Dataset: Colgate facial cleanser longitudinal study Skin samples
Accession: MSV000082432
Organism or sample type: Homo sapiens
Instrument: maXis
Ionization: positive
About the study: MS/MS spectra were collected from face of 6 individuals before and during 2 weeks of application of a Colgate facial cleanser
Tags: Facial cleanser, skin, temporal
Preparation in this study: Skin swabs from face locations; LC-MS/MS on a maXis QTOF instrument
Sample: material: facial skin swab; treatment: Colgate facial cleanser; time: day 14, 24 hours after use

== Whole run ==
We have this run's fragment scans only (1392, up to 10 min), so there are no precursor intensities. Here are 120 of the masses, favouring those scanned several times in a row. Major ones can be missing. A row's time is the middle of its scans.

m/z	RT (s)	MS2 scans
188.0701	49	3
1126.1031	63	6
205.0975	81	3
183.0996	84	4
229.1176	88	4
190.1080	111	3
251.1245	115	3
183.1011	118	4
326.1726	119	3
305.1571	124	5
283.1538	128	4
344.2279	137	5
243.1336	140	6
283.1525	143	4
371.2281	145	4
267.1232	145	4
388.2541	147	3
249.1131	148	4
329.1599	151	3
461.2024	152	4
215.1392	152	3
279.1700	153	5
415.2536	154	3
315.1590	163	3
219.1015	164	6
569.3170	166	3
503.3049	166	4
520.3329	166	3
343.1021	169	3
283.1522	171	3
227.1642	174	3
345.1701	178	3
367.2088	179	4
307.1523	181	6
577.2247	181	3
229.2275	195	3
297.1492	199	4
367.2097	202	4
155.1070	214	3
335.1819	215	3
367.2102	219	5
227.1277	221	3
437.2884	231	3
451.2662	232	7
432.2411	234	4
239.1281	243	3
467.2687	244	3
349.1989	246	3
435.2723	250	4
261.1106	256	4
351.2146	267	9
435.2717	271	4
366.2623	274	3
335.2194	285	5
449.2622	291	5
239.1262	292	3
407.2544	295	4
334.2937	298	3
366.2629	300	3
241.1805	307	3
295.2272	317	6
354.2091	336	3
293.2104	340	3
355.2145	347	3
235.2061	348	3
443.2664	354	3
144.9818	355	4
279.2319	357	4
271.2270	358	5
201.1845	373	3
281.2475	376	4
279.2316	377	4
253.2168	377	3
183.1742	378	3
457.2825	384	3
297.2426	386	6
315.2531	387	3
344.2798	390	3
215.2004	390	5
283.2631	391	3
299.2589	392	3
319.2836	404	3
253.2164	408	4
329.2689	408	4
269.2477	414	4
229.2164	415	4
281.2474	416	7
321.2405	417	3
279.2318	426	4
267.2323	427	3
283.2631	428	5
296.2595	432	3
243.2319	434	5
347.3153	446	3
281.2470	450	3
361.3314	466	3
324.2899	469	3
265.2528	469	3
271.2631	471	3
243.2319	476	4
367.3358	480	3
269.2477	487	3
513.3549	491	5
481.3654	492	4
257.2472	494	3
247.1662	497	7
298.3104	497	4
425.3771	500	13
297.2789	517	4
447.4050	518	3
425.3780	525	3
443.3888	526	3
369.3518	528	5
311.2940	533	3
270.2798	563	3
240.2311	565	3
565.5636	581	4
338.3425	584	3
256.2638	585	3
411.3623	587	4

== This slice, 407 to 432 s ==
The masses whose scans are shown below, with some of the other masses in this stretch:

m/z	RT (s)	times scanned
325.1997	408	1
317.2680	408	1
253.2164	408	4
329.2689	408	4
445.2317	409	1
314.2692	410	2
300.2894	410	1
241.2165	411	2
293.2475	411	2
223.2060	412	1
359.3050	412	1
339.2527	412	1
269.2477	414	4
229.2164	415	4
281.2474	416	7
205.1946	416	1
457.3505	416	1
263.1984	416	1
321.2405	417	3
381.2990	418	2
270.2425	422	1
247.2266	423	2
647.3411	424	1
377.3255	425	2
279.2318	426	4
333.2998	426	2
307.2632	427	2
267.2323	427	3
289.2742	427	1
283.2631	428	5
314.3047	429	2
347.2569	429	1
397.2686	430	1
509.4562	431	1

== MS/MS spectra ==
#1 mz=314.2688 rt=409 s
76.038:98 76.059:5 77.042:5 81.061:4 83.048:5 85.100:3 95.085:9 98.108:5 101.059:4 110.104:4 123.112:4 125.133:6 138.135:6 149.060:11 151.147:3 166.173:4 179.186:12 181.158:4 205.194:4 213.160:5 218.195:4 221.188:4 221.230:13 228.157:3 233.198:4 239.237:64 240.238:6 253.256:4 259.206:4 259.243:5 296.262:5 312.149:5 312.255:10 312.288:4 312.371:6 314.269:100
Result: [M+H]+ of C18H35NO3: N-palmitoylglycine, CCCCCCCCCCCCCCCC(=O)NCC(=O)O, or an isomer much like it. Confidence 0.91. Likely class: Carboxylic acids and derivatives.
Fragment ions:
  76.038 C2H6NO2+
  83.048 C5H7O+
  95.085 C7H11+
  101.059 C5H9O2+
  125.133 C9H17+
  239.237 C16H31O+ (loss of C2H5NO2)
  314.269 C18H36NO3+ precursor

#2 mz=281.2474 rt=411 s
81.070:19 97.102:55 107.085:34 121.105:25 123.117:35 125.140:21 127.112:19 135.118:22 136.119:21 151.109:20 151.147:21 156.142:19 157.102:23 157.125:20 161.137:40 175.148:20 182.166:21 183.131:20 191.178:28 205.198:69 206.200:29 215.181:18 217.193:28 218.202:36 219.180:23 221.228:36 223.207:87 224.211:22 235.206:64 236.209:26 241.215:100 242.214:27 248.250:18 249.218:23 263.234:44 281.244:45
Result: The ion is C18H33O2+.

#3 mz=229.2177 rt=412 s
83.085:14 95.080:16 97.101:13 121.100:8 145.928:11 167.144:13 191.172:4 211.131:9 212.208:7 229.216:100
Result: The ion is C14H29O2+. A better scan would help confirm this.

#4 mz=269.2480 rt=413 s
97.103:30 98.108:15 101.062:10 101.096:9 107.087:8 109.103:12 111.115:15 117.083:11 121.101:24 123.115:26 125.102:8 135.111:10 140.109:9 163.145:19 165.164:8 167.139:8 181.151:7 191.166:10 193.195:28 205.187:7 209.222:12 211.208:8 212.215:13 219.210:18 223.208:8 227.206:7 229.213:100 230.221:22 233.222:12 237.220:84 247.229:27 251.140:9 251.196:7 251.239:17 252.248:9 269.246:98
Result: Ion formula probably C17H33O2+.

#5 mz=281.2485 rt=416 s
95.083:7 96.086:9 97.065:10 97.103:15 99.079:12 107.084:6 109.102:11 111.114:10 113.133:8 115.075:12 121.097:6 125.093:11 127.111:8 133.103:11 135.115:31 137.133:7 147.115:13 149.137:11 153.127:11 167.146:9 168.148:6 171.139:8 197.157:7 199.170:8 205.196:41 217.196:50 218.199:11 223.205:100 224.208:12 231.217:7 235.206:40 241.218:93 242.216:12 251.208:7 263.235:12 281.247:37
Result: Ion formula probably C18H33O2+. Confidence 0.51.
Fragment ions:
  97.065 C6H9O+
  99.079 C6H11O+
  107.084 C8H11+
  109.102 C8H13+
  113.133 C8H17+
  115.075 C6H11O2+
  127.111 C8H15O+
  137.133 C10H17+
  153.127 C10H17O+
  171.139 C10H19O2+
  199.170 C12H23O2+ (loss of C6H10)
  205.196 C15H25+ (loss of C3H8O2)
  217.196 C16H25+
  223.205 C15H27O+ (loss of C3H6O)
  235.206 C16H27O+ (loss of C2H6O)
  241.218 C15H29O2+ (loss of C3H4)
  263.235 C18H31O+ (loss of H2O)
  281.247 C18H33O2+ precursor

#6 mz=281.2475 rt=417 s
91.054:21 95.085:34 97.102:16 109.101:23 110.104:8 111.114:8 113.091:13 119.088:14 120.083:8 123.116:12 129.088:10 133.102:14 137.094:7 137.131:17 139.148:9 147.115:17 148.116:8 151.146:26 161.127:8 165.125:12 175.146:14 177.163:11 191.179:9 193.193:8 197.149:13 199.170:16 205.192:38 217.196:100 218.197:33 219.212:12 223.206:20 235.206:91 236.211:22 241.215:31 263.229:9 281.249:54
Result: Tentatively the lipid FA 16:2 ethyl ester (C18H32O2, [M+H]+). Confidence 0.59.
Fragment ions:
  91.054 C7H7+
  95.085 C7H11+
  97.102 C7H13+
  109.101 C8H13+
  123.116 C9H15+
  133.102 C10H13+
  139.148 C10H19+
  177.163 C13H21+
  191.179 C14H23+ (loss of C4H10O2)
  199.170 C12H23O2+ (loss of C6H10)
  217.196 C16H25+
  219.212 C16H27+ (loss of C2H6O2)
  223.206 C15H27O+ (loss of C3H6O)
  235.206 C16H27O+ (loss of C2H6O)
  241.215 C15H29O2+ (loss of C3H4)
  281.249 C18H33O2+ precursor

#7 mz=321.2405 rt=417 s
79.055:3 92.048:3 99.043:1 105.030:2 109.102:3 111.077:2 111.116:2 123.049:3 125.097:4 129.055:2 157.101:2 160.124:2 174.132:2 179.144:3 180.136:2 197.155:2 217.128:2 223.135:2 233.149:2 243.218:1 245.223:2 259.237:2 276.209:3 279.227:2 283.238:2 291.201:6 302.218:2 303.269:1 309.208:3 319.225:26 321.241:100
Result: Ion formula probably C20H33O3+. A better scan would help confirm this.

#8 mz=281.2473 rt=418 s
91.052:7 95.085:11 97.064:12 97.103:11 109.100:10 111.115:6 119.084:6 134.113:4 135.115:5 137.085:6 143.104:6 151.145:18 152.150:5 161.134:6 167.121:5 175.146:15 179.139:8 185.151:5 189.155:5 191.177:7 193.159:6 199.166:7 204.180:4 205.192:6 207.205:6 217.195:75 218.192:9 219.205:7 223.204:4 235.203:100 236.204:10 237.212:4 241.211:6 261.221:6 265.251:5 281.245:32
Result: Ion formula probably C18H33O2+. Much of the strong signal is not assigned to this ion.

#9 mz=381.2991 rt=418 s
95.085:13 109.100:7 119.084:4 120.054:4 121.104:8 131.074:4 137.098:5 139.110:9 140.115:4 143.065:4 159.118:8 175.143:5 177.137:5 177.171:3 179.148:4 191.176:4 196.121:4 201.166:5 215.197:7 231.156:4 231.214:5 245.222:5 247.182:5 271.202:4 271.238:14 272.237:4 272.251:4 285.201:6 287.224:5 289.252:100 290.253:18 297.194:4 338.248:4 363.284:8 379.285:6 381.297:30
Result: Tentatively the lipid MG 20:3 (C23H40O4, [M+H]+). Confidence 0.58.
Fragment ions:
  95.085 C7H11+
  109.100 C8H13+
  159.118 C12H15+
  287.224 C16H31O4+ (loss of C7H10)
  289.252 C20H33O+ (loss of C3H8O3)
  381.297 C23H41O4+ precursor

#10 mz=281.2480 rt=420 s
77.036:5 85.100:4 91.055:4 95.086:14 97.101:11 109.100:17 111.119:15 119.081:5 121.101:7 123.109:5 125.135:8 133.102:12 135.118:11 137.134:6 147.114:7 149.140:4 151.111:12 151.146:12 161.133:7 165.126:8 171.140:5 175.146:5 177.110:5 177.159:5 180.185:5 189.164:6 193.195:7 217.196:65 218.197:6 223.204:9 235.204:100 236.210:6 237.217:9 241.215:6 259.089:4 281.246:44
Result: Tentatively the lipid FA 16:2 ethyl ester (C18H32O2, [M+H]+). A better scan would help confirm this. Confidence 0.54.
Fragment ions:
  85.100 C6H13+
  91.055 C7H7+
  95.086 C7H11+
  97.101 C7H13+
  109.100 C8H13+
  121.101 C9H13+
  133.102 C10H13+
  135.118 C10H15+
  151.111 C10H15O+
  193.195 C14H25+ (loss of C4H8O2)
  217.196 C16H25+
  223.204 C15H27O+ (loss of C3H6O)
  235.204 C16H27O+ (loss of C2H6O)
  241.215 C15H29O2+ (loss of C3H4)
  281.246 C18H33O2+ precursor

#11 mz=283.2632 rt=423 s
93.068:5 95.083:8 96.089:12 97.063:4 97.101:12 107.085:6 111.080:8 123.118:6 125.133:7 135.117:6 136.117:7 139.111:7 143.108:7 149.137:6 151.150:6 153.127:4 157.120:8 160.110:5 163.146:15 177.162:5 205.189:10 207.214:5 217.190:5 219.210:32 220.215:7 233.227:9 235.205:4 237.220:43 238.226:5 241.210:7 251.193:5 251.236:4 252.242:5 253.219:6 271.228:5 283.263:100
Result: C18H35O2+; most likely C18H34O2 as [M+H]+. No structure assigned.

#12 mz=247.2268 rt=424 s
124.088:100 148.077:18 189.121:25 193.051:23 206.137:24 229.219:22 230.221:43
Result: Ion formula probably C14H31O3+. A better scan would help confirm this.

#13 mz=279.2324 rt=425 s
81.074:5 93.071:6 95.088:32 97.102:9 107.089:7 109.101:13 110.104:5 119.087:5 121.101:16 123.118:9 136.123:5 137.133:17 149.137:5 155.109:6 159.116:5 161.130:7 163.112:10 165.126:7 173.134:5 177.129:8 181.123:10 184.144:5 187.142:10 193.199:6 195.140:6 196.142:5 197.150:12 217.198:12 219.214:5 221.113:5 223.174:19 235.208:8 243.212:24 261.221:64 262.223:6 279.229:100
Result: Neutral losses: H2O to 261.221, 2 H2O to 243.212. By mass alone: 137.133 C10H17+, 121.101 C9H13+, 109.101 C8H13+, 97.102 C7H13+. No confident formula. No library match.

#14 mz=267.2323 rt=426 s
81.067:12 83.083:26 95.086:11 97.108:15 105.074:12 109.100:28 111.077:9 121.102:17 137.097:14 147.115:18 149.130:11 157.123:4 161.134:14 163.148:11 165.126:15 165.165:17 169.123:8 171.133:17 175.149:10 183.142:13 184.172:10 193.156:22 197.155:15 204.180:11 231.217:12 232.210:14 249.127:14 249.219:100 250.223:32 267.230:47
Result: C17H31O2+; most likely C17H30O2 as [M+H]+. No structure assigned.

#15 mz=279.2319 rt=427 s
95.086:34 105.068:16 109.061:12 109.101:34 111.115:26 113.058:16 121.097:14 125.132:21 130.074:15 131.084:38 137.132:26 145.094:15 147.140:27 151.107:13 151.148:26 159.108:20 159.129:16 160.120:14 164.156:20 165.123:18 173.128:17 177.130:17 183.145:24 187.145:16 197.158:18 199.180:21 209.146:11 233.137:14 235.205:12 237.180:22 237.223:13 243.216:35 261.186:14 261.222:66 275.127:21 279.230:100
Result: The ion is C18H31O2+.

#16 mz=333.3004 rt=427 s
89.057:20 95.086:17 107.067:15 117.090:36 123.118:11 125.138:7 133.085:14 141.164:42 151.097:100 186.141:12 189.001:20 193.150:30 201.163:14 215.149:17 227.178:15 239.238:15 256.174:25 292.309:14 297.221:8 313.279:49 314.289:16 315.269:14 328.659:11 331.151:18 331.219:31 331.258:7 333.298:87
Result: The ion is C19H41O4+. A better scan would help confirm this.

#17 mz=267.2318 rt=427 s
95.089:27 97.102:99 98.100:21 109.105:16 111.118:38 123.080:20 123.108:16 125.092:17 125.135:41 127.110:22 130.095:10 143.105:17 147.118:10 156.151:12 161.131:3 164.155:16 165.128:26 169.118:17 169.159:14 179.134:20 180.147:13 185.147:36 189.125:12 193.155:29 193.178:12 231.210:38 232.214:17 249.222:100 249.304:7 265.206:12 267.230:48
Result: C17H31O2+; most likely C17H30O2 as [M+H]+. No structure assigned. Confidence 0.87.
Fragment ions:
  97.102 C7H13+
  111.118 C8H15+
  123.080 C8H11O+
  165.128 C11H17O+
  169.159 C11H21O+ (loss of C6H10O)
  231.210 C17H27+ (loss of 2 H2O)
  249.222 C17H29O+ (loss of H2O)
  267.230 C17H31O2+ precursor

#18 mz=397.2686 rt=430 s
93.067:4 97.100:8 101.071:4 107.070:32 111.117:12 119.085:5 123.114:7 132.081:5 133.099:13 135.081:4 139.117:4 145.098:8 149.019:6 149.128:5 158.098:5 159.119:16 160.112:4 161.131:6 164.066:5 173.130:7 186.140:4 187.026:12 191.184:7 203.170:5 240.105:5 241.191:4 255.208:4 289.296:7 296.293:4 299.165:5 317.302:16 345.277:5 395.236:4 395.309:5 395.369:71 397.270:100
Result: Neutral losses: HPO3 to 317.302. By mass alone: 160.112 C11H14N+, 135.081 C9H11O+, 132.081 C9H10N+, 111.117 C8H15+, 107.070 C4H11O3+, 101.071 C4H9N2O+. No confident formula. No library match.

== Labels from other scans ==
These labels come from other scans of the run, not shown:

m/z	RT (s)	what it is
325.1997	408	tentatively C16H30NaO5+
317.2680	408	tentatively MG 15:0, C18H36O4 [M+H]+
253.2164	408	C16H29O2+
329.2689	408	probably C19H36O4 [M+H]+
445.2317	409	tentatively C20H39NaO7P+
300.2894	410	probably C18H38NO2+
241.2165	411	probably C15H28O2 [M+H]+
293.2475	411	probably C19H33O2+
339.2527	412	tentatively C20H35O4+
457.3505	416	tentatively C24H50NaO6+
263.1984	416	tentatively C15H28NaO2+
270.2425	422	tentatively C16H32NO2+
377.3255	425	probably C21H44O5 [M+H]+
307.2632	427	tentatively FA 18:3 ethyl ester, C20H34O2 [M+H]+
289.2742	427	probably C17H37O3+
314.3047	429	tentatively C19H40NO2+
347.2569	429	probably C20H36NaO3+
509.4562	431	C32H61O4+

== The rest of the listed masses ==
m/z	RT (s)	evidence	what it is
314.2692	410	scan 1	N-palmitoylglycine or an isomer, C18H35NO3 [M+H]+
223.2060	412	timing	probably [M+H-H2O]+ of the molecule that gives 241.2165 (C15H28O2)
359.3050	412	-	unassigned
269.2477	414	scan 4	tentatively C17H33O2+
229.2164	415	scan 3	probably C14H29O2+
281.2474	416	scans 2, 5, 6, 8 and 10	tentatively FA 16:2 ethyl ester, C18H32O2 [M+H]+
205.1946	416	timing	probably [M+H-2H2O]+ of the molecule that gives 241.2165 (C15H28O2)
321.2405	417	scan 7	tentatively C20H33O3+
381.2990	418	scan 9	tentatively MG 20:3, C23H40O4 [M+H]+
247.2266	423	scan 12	tentatively C14H31O3+
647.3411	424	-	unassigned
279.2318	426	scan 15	probably C18H31O2+
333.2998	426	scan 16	probably C19H41O4+
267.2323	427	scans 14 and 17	probably C17H30O2 [M+H]+
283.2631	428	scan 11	probably C18H34O2 [M+H]+
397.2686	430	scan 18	unassigned

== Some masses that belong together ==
- At 411 s, 3 masses probably come from one molecule, C15H28O2: 241.2165 [M+H]+, 223.2060 [M+H-H2O]+ and 205.1946 [M+H-2H2O]+.